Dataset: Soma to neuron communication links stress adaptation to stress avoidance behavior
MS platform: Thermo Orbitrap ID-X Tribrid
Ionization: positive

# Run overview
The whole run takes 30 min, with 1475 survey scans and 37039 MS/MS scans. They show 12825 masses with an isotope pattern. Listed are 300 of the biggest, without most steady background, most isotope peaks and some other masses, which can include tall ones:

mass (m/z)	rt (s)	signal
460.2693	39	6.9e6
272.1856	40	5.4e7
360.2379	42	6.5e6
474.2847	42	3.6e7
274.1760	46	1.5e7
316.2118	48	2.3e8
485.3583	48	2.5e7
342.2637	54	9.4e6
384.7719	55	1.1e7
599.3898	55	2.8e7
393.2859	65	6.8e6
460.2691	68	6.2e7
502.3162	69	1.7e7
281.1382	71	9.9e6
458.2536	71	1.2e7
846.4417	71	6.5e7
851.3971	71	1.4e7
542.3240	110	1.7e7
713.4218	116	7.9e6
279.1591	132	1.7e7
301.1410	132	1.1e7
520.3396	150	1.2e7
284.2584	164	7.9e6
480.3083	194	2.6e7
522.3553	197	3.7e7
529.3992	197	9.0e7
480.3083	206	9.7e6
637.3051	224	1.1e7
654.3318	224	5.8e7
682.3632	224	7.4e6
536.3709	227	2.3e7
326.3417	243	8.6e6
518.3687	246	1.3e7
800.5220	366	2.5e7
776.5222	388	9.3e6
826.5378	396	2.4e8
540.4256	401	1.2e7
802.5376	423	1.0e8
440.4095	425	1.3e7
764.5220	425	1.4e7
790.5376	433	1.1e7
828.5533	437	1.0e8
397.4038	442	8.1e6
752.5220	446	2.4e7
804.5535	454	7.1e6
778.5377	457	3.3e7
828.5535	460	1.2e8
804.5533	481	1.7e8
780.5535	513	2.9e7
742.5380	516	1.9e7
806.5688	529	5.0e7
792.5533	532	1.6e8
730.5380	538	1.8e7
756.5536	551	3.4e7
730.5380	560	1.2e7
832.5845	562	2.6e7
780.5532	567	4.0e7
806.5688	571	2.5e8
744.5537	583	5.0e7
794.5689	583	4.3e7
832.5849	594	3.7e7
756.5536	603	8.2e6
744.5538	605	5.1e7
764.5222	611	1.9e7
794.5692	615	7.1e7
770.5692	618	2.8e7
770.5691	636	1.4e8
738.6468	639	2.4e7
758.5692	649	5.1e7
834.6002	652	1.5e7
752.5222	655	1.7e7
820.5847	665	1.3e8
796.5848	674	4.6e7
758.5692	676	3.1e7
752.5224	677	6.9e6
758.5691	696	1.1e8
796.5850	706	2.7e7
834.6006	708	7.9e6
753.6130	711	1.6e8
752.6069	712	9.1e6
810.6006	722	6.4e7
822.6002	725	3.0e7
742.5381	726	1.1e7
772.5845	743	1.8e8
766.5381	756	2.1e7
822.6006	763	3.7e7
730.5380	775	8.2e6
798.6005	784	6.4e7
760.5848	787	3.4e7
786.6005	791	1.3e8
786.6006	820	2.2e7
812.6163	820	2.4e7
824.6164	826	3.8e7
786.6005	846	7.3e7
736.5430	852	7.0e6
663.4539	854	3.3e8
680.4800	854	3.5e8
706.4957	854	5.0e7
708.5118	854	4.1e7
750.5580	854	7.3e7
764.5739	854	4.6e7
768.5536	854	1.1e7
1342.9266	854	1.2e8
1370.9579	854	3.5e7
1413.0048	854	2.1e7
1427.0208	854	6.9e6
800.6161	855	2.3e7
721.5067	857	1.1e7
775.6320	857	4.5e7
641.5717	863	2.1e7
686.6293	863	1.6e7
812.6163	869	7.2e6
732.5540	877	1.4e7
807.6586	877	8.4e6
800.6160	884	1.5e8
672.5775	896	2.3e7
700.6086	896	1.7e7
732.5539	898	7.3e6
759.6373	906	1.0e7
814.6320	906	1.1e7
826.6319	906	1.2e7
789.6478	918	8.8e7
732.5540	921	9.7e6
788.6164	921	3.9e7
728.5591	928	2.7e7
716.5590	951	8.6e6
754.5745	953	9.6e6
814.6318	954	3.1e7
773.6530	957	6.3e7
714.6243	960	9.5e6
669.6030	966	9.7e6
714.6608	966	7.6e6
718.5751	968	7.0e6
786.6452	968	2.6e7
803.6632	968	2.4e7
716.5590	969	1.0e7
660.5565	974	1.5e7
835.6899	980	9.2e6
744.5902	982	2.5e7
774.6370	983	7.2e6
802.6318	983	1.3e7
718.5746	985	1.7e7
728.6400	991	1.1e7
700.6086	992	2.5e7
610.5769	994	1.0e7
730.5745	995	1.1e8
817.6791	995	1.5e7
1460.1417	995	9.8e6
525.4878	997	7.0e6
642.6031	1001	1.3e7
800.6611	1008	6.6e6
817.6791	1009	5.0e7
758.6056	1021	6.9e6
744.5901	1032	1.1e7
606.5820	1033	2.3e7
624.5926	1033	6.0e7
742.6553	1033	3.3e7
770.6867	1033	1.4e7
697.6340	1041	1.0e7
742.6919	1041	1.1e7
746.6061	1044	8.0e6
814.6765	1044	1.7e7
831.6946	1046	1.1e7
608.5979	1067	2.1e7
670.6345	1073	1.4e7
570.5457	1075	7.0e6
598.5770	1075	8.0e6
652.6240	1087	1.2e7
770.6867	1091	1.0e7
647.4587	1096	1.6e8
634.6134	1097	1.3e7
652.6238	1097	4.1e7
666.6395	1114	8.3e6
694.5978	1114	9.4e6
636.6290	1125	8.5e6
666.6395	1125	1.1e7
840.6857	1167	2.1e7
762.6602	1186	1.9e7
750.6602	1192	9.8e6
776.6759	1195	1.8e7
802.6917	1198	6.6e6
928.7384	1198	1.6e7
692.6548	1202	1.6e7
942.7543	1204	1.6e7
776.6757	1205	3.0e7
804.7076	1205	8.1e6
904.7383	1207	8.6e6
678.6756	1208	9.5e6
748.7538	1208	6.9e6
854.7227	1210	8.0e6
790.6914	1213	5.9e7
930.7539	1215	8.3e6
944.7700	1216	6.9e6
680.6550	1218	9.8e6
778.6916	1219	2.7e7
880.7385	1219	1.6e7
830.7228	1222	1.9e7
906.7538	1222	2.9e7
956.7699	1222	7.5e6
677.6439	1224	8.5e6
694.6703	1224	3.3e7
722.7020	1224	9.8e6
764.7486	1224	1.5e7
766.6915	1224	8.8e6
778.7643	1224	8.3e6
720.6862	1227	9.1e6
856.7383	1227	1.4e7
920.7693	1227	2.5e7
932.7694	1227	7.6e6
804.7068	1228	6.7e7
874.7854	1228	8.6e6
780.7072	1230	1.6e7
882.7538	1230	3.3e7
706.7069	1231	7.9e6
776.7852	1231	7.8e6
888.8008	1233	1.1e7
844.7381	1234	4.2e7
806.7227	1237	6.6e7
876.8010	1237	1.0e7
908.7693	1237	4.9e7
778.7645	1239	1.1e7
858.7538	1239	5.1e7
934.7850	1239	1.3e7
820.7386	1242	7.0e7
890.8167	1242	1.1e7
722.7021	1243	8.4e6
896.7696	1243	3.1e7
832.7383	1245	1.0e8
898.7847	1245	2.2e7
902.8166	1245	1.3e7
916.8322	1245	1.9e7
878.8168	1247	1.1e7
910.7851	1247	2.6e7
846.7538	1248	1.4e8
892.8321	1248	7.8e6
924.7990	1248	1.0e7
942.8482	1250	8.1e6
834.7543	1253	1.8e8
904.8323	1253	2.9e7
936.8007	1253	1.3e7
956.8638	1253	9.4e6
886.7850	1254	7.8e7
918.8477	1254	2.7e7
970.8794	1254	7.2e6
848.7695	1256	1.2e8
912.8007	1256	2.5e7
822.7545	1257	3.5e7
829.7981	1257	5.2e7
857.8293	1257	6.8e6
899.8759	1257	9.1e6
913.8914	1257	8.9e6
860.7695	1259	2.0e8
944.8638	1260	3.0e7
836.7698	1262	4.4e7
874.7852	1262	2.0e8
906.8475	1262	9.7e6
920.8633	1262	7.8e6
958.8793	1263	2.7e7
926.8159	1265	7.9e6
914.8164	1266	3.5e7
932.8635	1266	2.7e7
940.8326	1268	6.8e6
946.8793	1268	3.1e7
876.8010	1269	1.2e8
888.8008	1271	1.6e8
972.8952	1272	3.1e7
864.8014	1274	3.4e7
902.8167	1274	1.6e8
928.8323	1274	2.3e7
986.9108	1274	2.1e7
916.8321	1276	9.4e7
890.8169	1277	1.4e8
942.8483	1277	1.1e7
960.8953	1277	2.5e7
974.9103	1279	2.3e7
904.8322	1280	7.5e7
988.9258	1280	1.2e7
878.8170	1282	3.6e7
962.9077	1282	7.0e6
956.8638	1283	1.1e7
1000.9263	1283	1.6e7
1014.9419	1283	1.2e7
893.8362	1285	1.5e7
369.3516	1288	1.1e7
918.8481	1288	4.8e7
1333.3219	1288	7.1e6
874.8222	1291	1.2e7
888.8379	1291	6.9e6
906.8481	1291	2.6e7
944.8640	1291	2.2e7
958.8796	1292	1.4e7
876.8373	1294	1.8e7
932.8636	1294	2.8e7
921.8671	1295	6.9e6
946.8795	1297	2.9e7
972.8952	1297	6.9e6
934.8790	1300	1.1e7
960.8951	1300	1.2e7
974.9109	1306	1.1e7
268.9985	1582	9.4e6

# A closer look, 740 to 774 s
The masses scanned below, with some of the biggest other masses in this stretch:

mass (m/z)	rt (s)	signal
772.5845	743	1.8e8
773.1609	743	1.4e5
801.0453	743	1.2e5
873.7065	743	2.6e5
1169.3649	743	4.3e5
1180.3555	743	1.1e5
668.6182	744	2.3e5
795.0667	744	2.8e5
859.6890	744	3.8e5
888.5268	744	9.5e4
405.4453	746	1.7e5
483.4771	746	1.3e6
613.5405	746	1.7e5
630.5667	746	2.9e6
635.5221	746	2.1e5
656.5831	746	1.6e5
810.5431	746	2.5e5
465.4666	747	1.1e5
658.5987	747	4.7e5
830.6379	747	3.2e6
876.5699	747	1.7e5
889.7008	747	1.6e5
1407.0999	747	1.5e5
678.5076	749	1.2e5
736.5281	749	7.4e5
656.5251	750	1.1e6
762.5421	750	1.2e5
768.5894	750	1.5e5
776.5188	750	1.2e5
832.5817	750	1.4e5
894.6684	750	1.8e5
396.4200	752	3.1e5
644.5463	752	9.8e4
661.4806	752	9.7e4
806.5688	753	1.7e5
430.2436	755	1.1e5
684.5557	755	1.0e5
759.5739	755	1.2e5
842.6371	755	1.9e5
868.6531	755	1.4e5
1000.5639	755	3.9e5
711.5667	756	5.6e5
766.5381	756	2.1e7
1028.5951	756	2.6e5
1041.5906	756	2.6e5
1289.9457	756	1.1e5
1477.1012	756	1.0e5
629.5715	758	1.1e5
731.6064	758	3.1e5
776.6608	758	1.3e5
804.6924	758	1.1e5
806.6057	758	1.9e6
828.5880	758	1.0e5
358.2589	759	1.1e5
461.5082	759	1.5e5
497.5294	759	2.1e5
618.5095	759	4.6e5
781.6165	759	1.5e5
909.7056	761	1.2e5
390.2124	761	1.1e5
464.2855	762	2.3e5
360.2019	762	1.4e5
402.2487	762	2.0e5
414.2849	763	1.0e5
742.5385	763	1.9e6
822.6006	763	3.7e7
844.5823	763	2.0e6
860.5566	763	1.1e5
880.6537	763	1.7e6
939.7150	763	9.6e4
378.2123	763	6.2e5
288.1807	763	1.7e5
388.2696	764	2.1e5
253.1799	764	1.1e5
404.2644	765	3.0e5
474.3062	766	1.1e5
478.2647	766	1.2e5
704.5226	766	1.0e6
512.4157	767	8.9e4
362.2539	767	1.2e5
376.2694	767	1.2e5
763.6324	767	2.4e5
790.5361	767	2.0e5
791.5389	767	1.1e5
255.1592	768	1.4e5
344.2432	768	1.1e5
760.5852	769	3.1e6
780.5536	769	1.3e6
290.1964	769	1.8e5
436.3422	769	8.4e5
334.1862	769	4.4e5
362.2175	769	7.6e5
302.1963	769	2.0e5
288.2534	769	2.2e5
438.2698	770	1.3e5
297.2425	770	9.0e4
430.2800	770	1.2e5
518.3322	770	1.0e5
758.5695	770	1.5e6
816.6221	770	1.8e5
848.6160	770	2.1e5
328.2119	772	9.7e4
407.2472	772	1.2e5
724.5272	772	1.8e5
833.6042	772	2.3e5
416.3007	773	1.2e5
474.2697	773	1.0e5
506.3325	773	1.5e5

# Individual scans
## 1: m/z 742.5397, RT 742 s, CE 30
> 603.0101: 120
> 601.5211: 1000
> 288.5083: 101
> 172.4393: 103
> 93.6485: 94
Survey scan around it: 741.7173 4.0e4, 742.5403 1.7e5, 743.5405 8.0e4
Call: Composition C41H77NO8P+; not identified further. A better scan would help confirm this.

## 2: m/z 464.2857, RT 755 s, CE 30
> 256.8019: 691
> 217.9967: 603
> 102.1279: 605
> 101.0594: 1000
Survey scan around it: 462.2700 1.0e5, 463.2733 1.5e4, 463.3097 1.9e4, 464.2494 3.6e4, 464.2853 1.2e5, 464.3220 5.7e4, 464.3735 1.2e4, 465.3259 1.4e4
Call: Ion formula probably C22H42NO9+. Another ion of the same compound would help confirm this.
Peak assignments: 101.0594 = C5H9O2+; 102.1279 = C6H16N+

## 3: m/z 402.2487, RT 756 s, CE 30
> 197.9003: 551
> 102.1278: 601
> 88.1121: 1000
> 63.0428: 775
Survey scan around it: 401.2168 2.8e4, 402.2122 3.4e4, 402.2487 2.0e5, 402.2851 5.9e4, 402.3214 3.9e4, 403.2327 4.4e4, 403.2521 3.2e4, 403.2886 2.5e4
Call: Ion formula probably C20H36NO7+. Another ion of the same compound would help confirm this.
Peak assignments: 88.1121 = C5H14N+; 102.1278 = C6H16N+

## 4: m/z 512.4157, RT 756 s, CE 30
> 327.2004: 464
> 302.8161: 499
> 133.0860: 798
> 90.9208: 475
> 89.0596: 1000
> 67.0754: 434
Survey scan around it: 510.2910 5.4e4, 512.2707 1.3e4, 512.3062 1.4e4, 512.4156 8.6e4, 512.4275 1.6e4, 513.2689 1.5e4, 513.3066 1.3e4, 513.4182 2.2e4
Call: C26H58NO8+; most likely C26H54O8 as [M+NH4]+. No structure assigned. Class: Organooxygen compounds.
Peak assignments: 89.0596 = C4H9O2+; 133.0860 = C6H13O3+; 327.2004 = C14H31O8+

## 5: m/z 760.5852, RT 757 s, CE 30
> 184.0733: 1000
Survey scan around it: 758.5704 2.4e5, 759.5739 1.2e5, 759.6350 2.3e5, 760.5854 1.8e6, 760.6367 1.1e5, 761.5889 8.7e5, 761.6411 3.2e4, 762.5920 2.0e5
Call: C42H83NO8P+; most likely C42H82NO8P as [M+H]+. No structure assigned. Class: Glycerophospholipids.
Peak assignments: 184.0733 = C5H15NO4P+

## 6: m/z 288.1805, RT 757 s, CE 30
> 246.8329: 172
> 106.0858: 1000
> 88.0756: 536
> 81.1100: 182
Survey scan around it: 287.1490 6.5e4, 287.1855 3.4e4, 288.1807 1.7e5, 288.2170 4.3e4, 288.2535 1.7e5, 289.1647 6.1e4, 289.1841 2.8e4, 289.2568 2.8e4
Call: Composition C14H26NO5+; not identified further.
Peak assignments: 88.0756 = C4H10NO+; 106.0858 = C4H12NO2+

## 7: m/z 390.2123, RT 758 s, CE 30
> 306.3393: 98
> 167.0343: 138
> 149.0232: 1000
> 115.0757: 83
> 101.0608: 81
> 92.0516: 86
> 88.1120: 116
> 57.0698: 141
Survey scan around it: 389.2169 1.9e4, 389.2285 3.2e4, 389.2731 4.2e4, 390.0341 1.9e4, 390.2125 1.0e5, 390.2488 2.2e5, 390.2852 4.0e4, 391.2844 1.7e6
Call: By mass alone: 88.1120 C5H14N+, 57.0698 C4H9+. The spectrum may be mixed.

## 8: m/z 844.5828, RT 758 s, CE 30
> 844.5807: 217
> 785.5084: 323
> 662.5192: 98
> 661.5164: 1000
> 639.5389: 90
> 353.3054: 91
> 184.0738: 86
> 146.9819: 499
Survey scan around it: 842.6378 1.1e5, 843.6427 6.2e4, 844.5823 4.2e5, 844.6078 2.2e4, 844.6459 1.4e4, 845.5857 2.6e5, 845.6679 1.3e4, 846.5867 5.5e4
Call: C47H84NNaO8P+; most likely C47H84NO8P as [M+Na]+. No structure assigned. Class: Glycerophospholipids.
Peak assignments: 146.9819 = C2H5NaO4P+; 353.3054 = C22H41O3+; 785.5084 = C44H75NaO8P+; 844.5807 = C47H84NNaO8P+ precursor

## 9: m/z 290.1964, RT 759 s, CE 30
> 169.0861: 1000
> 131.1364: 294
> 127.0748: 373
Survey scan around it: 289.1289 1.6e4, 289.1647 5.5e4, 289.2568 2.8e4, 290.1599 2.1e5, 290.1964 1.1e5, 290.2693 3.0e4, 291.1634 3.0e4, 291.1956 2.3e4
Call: Ion formula probably C14H28NO5+. A better scan would help confirm this. Much of the strong signal is not assigned to this ion. The spectrum may be mixed.

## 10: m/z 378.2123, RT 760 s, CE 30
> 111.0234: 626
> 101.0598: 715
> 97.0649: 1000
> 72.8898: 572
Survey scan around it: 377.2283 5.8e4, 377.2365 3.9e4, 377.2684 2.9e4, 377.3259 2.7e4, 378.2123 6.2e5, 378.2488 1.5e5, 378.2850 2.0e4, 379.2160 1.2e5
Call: C17H32NO8+; most likely C17H28O8 as [M+NH4]+. No structure assigned. A better scan would help confirm this.
Structure candidates for C17H28O8 [M+NH4]+, most likely first: C(OCC(COCC1CO1)(COCC1CO1)COCC1CO1)C1CO1 0.34; CCC(=O)OCC(COC(=O)CC)(COC(=O)CC)COC(=O)CC 0.05; something else 0.61
Peak assignments: 97.0649 = C6H9O+; 101.0598 = C5H9O2+

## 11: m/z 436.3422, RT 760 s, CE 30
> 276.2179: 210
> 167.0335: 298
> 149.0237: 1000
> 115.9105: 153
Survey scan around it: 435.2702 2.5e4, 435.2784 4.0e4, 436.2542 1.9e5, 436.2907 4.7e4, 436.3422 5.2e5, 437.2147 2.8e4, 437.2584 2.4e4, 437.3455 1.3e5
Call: Composition C26H46NO4+; not identified further. Class: Benzene and substituted derivatives.
Structure candidates for C26H42O4 [M+NH4]+, most likely first: Dinonyl phthalate, CCCCCCCCCOC(=O)c1ccccc1C(=O)OCCCCCCCCC 0.09; 2-octadecoxycarbonylbenzoic acid, CCCCCCCCCCCCCCCCCCOC(=O)c1ccccc1C(=O)O 0.04; Octyl decyl phthalate, CCCCCCCCCCOC(=O)c1ccccc1C(=O)OCCCCCCCC 0.03; something else 0.84
Peak assignments: 149.0237 = C8H5O3+; 167.0335 = C8H7O4+

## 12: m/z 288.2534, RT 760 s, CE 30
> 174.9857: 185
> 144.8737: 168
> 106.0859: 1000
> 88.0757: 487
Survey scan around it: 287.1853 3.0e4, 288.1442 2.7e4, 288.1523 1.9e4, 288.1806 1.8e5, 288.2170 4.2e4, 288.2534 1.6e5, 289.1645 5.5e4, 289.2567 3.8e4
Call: [M+H]+ of C16H33NO3; a weak lead is Lauryl diethanolamide, CCCCCCCCCCCC(=O)N(CCO)CCO or something close to it. The spectrum may be mixed.
Structure candidates for C16H33NO3 [M+H]+, most likely first: Lauryl diethanolamide, CCCCCCCCCCCC(=O)N(CCO)CCO 0.32; something else 0.68
Peak assignments: 88.0757 = C4H10NO+; 106.0859 = C4H12NO2+

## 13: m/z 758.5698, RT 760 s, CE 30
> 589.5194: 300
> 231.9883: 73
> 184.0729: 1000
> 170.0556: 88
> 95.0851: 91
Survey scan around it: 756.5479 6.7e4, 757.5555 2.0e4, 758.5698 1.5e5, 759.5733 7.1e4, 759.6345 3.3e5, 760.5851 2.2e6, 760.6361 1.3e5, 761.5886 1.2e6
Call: Level 3: PC 34:2 | C42H80NO8P | [M+H]+.
Peak assignments: 95.0851 = C7H11+; 184.0729 = C5H15NO4P+; 589.5194 = C38H69O4+

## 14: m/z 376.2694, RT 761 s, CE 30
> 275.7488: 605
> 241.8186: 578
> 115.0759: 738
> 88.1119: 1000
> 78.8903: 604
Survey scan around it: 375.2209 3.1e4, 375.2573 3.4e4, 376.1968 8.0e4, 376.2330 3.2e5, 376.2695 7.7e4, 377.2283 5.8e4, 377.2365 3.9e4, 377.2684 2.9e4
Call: Ion formula probably C19H38NO6+. Much of the strong signal is not assigned to this ion. The spectrum may be mixed.

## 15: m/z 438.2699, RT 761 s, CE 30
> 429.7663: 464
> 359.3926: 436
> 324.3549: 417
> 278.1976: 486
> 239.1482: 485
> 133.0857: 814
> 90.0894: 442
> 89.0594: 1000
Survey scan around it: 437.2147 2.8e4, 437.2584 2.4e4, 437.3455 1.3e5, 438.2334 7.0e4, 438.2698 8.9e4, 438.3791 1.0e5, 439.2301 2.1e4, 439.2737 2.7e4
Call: Ion formula probably C20H40NO9+. The call may need more than this one scan. The spectrum may be mixed.
Peak assignments: 89.0594 = C4H9O2+; 133.0857 = C6H13O3+; 239.1482 = C10H23O6+

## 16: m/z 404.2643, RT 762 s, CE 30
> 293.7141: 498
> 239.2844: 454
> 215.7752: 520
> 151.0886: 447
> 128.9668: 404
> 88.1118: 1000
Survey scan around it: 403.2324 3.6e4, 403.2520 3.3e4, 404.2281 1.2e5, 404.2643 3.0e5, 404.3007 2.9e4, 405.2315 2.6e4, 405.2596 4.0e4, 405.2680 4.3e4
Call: Ion formula probably C20H38NO7+. Another ion of the same compound would help confirm this. Much of the strong signal is not assigned to this ion.

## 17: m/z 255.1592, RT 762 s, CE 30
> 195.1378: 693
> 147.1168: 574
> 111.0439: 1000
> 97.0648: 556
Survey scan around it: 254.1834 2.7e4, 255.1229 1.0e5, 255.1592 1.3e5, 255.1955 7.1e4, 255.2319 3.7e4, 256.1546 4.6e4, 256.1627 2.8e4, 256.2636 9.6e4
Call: Composition C14H23O4+; not identified further.
Peak assignments: 97.0648 = C6H9O+; 111.0439 = C6H7O2+; 147.1168 = C11H15+; 195.1378 = C12H19O2+

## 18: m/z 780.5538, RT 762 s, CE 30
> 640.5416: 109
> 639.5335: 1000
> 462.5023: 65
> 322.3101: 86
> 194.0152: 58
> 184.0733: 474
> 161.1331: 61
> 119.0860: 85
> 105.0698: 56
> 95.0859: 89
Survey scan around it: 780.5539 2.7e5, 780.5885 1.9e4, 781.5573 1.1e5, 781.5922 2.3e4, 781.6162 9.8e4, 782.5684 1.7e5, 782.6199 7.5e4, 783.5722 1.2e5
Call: Composition C44H79NO8P+; not identified further. Class: Glycerophospholipids.
Peak assignments: 95.0859 = C7H11+; 105.0698 = C8H9+; 119.0860 = C9H11+; 161.1331 = C12H17+; 184.0733 = C5H15NO4P+; 322.3101 = C21H40NO+; 462.5023 = C32H64N+; 639.5335 = C42H71O4+; 640.5416 = C38H75NO4P+

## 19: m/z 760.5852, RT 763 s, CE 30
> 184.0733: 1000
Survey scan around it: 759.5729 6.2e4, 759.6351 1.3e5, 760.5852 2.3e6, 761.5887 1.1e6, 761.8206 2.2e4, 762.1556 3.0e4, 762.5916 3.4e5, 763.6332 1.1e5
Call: C42H83NO8P+; most likely C42H82NO8P as [M+H]+. No structure assigned. Class: Glycerophospholipids.
Peak assignments: 184.0733 = C5H15NO4P+

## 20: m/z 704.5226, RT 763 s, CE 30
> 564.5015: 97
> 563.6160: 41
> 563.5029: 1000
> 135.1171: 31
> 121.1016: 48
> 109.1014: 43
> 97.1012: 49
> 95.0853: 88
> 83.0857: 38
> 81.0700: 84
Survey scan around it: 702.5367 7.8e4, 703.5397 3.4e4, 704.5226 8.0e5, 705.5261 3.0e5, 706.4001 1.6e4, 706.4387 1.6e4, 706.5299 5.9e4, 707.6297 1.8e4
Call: Fragments are those of a phosphatidylethanolamine. Mass fits PE 33:1, C38H74NO8P, as [M+H]+. Only the total of carbons and double bonds is known.
Peak assignments: 81.0700 = C6H9+; 95.0853 = C7H11+; 97.1012 = C7H13+; 109.1014 = C8H13+; 121.1016 = C9H13+; 563.5029 = C36H67O4+

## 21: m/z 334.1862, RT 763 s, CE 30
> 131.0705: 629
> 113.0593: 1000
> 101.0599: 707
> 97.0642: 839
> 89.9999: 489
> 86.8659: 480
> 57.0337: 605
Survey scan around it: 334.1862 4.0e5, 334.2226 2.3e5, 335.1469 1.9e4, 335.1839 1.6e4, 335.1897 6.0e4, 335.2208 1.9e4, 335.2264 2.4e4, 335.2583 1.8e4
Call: Ion formula probably C15H28NO7+.
Peak assignments: 57.0337 = C3H5O+; 97.0642 = C6H9O+; 101.0599 = C5H9O2+; 113.0593 = C6H9O2+; 131.0705 = C6H11O3+

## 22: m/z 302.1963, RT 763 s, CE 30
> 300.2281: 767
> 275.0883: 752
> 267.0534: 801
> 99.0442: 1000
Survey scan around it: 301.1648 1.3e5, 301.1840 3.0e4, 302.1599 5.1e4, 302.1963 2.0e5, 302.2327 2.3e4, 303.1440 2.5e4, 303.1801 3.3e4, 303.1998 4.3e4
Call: Ion formula probably C15H28NO5+. Much of the strong signal is not assigned to this ion.

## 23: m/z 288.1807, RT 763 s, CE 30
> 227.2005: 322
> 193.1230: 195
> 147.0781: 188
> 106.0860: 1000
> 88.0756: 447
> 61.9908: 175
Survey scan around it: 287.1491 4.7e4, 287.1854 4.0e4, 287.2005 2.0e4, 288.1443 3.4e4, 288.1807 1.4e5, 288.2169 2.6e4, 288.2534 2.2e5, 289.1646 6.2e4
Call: Composition C14H26NO5+; not identified further. A better scan would help confirm this. The spectrum may be mixed.
Peak assignments: 88.0756 = C4H10NO+; 106.0860 = C4H12NO2+

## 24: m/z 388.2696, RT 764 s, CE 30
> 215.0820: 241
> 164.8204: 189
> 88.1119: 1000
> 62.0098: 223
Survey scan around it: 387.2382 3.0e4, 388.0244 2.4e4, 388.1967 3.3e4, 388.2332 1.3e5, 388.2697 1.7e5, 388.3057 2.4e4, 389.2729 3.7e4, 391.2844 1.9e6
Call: Ion formula probably C20H38NO6+. Another ion of the same compound would help confirm this. The spectrum may be mixed.
Peak assignments: 88.1119 = C5H14N+

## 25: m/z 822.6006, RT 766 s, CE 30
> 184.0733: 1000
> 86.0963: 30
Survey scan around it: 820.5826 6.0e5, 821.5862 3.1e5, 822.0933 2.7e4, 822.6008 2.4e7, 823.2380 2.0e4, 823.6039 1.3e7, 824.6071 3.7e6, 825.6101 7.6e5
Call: Appears at about the same time as scan 8, and the two masses fit one molecule, C47H84NO8P, as [M+Na]+ there and [M+H]+ here. The ion is then C47H85NO8P+.
Peak assignments: 184.0733 = C5H15NO4P+

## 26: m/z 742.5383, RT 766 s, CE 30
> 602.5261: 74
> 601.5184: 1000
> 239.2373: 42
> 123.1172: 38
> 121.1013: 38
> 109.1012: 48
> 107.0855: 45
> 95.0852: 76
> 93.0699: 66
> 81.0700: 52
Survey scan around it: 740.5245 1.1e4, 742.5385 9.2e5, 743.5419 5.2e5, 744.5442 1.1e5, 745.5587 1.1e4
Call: Fragments are those of a phosphatidylethanolamine. Mass fits PE 36:3, C41H76NO8P, as [M+H]+. Only the total of carbons and double bonds is known.
Peak assignments: 81.0700 = C6H9+; 93.0699 = C7H9+; 95.0852 = C7H11+; 107.0855 = C8H11+; 109.1012 = C8H13+; 239.2373 = C16H31O+; 601.5184 = C39H69O4+; 602.5261 = C35H73NO4P+

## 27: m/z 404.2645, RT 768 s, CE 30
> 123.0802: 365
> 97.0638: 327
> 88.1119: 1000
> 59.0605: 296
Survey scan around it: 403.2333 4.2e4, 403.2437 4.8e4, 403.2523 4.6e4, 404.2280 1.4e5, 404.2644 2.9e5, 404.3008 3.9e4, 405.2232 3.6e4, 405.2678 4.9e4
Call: Ion formula probably C20H38NO7+. Another ion of the same compound would help confirm this.
Peak assignments: 88.1119 = C5H14N+; 97.0638 = C6H9O+; 123.0802 = C8H11O+

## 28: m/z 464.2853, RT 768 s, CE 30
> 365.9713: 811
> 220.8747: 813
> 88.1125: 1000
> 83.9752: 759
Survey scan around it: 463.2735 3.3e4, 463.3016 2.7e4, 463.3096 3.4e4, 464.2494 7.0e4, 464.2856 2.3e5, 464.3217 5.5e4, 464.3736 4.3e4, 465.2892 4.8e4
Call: Ion formula probably C22H42NO9+. Another ion of the same compound would help confirm this. Much of the strong signal is not assigned to this ion.

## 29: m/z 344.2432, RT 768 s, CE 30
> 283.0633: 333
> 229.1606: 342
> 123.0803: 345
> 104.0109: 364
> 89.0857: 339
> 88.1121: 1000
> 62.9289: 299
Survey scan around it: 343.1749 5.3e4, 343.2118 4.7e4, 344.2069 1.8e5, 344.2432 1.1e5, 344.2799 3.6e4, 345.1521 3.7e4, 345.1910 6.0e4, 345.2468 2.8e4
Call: Ion formula probably C18H34NO5+. The spectrum may be mixed.
Peak assignments: 88.1121 = C5H14N+; 123.0803 = C8H11O+

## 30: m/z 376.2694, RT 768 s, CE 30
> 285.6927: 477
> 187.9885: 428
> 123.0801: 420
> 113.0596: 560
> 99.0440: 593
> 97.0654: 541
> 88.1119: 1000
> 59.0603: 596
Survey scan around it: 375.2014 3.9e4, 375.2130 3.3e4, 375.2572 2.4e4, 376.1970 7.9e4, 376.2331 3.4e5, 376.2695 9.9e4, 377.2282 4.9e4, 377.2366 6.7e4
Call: Ion formula probably C19H38NO6+. A better scan would help confirm this. The spectrum may be mixed.
Peak assignments: 88.1119 = C5H14N+; 97.0654 = C6H9O+; 99.0440 = C5H7O2+; 113.0596 = C6H9O2+; 123.0801 = C8H11O+

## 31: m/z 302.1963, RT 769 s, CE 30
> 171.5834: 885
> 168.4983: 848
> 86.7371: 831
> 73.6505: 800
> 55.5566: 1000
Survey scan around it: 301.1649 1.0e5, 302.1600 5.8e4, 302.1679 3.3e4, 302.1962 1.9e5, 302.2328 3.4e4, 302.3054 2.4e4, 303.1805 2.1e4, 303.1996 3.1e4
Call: Ion formula probably C15H28NO5+. A better scan would help confirm this. Much of the strong signal is not assigned to this ion.

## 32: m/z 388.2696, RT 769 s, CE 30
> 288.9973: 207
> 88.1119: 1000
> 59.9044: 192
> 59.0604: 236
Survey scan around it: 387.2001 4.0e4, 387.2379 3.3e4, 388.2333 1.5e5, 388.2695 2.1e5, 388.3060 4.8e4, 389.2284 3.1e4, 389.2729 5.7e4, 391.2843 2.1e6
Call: Ion formula probably C20H38NO6+. Another ion of the same compound would help confirm this. The spectrum may be mixed.
Peak assignments: 88.1119 = C5H14N+

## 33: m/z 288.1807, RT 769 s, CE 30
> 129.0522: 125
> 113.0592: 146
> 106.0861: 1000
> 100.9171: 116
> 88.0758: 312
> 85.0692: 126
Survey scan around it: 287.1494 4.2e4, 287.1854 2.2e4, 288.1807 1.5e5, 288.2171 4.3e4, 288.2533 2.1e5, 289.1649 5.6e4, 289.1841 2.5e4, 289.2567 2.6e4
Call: Composition C14H26NO5+; not identified further. A better scan would help confirm this. The spectrum may be mixed.
Peak assignments: 88.0758 = C4H10NO+; 106.0861 = C4H12NO2+; 113.0592 = C6H9O2+

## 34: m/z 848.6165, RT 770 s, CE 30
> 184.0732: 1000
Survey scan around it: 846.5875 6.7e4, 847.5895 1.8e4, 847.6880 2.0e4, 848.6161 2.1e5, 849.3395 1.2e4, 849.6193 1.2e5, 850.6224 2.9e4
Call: C49H87NO8P+; most likely C49H86NO8P as [M+H]+. No structure assigned. Class: Glycerophospholipids. A better scan would help confirm this.
Peak assignments: 184.0732 = C5H15NO4P+

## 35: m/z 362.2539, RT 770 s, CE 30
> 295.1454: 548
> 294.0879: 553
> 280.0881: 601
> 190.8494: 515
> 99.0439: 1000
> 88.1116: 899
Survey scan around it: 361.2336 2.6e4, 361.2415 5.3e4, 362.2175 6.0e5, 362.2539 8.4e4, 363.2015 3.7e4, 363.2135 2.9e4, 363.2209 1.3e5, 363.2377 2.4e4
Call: Composition C18H36NO6+; not identified further. A better scan would help confirm this. Much of the strong signal is not assigned to this ion. The spectrum may be mixed.

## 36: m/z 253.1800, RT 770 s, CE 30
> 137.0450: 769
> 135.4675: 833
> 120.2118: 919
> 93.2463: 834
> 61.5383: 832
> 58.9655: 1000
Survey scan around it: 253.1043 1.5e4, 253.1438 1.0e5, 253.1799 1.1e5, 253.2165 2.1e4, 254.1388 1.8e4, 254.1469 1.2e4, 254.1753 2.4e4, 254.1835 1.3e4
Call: Composition C15H25O3+; not identified further. A better scan would help confirm this. Much of the strong signal is not assigned to this ion. The spectrum may be mixed.

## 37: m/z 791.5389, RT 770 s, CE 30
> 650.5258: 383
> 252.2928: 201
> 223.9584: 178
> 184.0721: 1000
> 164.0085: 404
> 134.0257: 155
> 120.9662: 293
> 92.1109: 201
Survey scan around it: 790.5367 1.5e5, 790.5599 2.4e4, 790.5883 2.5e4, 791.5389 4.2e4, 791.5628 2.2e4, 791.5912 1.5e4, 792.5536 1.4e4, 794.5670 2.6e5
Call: Ion formula probably C43H78NNaO8P+. Class: Glycerophospholipids. What was isolated is the M+1 isotope of that ion.

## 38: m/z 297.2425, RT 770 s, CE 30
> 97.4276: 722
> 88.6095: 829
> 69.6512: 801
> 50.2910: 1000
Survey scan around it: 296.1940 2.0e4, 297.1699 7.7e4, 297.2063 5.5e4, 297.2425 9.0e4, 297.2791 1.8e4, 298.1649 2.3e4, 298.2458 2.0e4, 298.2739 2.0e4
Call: Ion formula probably C18H33O3+. A better scan would help confirm this. Much of the strong signal is not assigned to this ion. The spectrum may be mixed.

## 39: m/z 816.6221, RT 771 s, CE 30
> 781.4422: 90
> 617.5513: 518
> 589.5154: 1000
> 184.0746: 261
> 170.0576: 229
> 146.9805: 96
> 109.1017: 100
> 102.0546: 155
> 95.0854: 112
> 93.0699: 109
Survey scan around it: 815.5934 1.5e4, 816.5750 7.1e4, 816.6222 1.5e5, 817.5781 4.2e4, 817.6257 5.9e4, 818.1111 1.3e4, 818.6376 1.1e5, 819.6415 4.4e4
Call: By mass alone: 102.0546 C4H8NO2+, 95.0854 C7H11+, 93.0699 C7H9+.

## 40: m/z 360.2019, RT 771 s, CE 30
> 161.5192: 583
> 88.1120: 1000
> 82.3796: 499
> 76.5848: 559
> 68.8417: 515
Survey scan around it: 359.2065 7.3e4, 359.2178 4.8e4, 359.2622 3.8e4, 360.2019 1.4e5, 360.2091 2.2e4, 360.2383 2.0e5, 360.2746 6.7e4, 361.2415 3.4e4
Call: Ion formula probably C17H30NO7+. Another ion of the same compound would help confirm this. Much of the strong signal is not assigned to this ion. The spectrum may be mixed.

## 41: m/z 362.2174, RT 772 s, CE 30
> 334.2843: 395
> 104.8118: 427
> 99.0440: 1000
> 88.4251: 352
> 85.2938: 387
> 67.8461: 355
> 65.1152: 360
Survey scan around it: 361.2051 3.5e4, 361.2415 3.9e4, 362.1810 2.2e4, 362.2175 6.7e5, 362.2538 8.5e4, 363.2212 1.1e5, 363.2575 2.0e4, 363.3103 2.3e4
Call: Ion formula probably C17H32NO7+. A better scan would help confirm this. Much of the strong signal is not assigned to this ion.

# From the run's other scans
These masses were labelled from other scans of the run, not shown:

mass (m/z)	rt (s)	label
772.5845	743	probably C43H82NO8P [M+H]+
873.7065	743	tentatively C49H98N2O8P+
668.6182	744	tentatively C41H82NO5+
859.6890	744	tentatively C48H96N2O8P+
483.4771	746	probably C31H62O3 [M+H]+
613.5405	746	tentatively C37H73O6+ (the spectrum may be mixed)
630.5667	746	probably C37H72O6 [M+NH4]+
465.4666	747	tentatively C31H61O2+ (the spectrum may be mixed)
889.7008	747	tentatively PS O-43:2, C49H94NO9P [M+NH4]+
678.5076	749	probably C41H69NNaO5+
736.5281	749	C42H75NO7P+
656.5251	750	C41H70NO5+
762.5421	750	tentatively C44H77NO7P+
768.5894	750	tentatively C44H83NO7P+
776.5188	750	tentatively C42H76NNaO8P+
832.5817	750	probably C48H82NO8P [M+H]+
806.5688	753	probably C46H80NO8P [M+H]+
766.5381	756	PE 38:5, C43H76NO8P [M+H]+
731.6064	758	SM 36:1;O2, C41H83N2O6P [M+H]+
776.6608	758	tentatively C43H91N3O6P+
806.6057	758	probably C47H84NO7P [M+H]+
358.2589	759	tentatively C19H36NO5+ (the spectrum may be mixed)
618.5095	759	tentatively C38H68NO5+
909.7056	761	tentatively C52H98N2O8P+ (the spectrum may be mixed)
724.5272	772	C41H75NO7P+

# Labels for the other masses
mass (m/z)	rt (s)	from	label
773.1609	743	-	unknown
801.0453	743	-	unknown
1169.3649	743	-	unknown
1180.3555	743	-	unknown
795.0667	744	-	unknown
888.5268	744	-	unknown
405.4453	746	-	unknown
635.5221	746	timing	probably [M+Na]+ of the molecule that gives 630.5667 (C37H72O6)
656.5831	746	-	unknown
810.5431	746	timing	probably [M+K]+ of the molecule that gives 772.5845 (C43H82NO8P)
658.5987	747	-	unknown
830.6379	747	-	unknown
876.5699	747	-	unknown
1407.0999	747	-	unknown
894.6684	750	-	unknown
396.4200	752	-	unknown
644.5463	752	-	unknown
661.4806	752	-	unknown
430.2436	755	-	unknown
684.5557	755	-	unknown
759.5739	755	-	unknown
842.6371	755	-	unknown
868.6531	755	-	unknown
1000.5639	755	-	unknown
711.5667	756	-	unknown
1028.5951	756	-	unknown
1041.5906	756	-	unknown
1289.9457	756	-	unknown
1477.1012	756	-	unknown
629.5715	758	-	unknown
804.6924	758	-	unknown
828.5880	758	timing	probably [M+Na]+ of the molecule that gives 806.6057 (C47H84NO7P)
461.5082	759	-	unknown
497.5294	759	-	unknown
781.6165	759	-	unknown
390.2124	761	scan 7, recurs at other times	unknown (perhaps background, or a peak's tail)
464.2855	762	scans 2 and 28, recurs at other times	tentatively C22H42NO9+ (perhaps background, or a peak's tail)
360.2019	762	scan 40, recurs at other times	tentatively C17H30NO7+ (the spectrum may be mixed) (perhaps background, or a peak's tail)
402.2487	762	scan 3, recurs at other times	tentatively C20H36NO7+ (perhaps background, or a peak's tail)
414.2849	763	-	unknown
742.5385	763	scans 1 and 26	PE 36:3, C41H76NO8P [M+H]+
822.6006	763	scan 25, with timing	probably [M+H]+ of the molecule that gives 844.5823 (C47H84NO8P)
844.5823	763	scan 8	probably C47H84NO8P [M+Na]+
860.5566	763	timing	probably [M+K]+ of the molecule that gives 844.5823 (C47H84NO8P)
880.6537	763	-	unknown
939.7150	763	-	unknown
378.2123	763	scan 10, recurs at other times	probably C17H28O8 [M+NH4]+ (perhaps background, or a peak's tail)
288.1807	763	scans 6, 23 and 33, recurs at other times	C14H26NO5+ (perhaps background, or a peak's tail)
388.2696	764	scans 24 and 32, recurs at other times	tentatively C20H38NO6+ (the spectrum may be mixed) (perhaps background, or a peak's tail)
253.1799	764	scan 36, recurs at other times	probably C15H25O3+ (the spectrum may be mixed) (perhaps background, or a peak's tail)
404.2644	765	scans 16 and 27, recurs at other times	tentatively C20H38NO7+ (the spectrum may be mixed) (perhaps background, or a peak's tail)
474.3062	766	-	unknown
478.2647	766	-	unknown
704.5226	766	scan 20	PE 33:1, C38H74NO8P [M+H]+
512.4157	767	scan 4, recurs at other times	probably C26H54O8 [M+NH4]+ (perhaps background, or a peak's tail)
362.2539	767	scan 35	probably C18H36NO6+ (the spectrum may be mixed)
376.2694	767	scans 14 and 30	tentatively C19H38NO6+ (the spectrum may be mixed)
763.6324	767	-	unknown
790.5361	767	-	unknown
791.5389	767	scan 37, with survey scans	probably an isotope peak of 790.5361
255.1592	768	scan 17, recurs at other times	C14H23O4+ (perhaps background, or a peak's tail)
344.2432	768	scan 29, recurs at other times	tentatively C18H34NO5+ (the spectrum may be mixed) (perhaps background, or a peak's tail)
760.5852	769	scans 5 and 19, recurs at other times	probably C42H82NO8P [M+H]+ (perhaps background, or a peak's tail)
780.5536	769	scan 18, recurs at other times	C44H79NO8P+ (perhaps background, or a peak's tail)
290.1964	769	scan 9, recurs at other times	tentatively C14H28NO5+ (the spectrum may be mixed) (perhaps background, or a peak's tail)
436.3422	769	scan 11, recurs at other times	C26H46NO4+ (perhaps background, or a peak's tail)
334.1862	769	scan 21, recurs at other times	tentatively C15H28NO7+ (perhaps background, or a peak's tail)
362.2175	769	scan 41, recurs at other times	tentatively C17H32NO7+ (the spectrum may be mixed) (perhaps background, or a peak's tail)
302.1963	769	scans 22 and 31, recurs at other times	tentatively C15H28NO5+ (the spectrum may be mixed) (perhaps background, or a peak's tail)
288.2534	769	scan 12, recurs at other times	tentatively Lauryl diethanolamide or an isomer, C16H33NO3 [M+H]+ (the spectrum may be mixed), usually a lab contaminant (perhaps background, or a peak's tail)
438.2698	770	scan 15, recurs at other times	tentatively C20H40NO9+ (the spectrum may be mixed) (perhaps background, or a peak's tail)
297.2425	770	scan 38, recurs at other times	tentatively C18H33O3+ (the spectrum may be mixed) (perhaps background, or a peak's tail)
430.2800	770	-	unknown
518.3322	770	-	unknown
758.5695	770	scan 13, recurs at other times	PC 34:2, C42H80NO8P [M+H]+ (perhaps background, or a peak's tail)
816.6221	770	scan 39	unknown
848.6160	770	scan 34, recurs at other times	probably C49H86NO8P [M+H]+ (perhaps background, or a peak's tail)
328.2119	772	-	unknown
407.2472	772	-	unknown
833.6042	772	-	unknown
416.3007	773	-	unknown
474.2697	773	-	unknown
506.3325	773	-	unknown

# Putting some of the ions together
- At 743 s, 2 masses probably come from one molecule, C43H82NO8P: 772.5845 [M+H]+ and 810.5431 [M+K]+.
- At 746 s, 2 masses probably come from one molecule, C37H72O6: 630.5667 [M+NH4]+ and 635.5221 [M+Na]+.
- At 758 s, 2 masses probably come from one molecule, C47H84NO7P: 806.6057 [M+H]+ and 828.5880 [M+Na]+.
- At 763 s, 3 masses probably come from one molecule, C47H84NO8P: 844.5823 [M+Na]+, 822.6006 [M+H]+ and 860.5566 [M+K]+.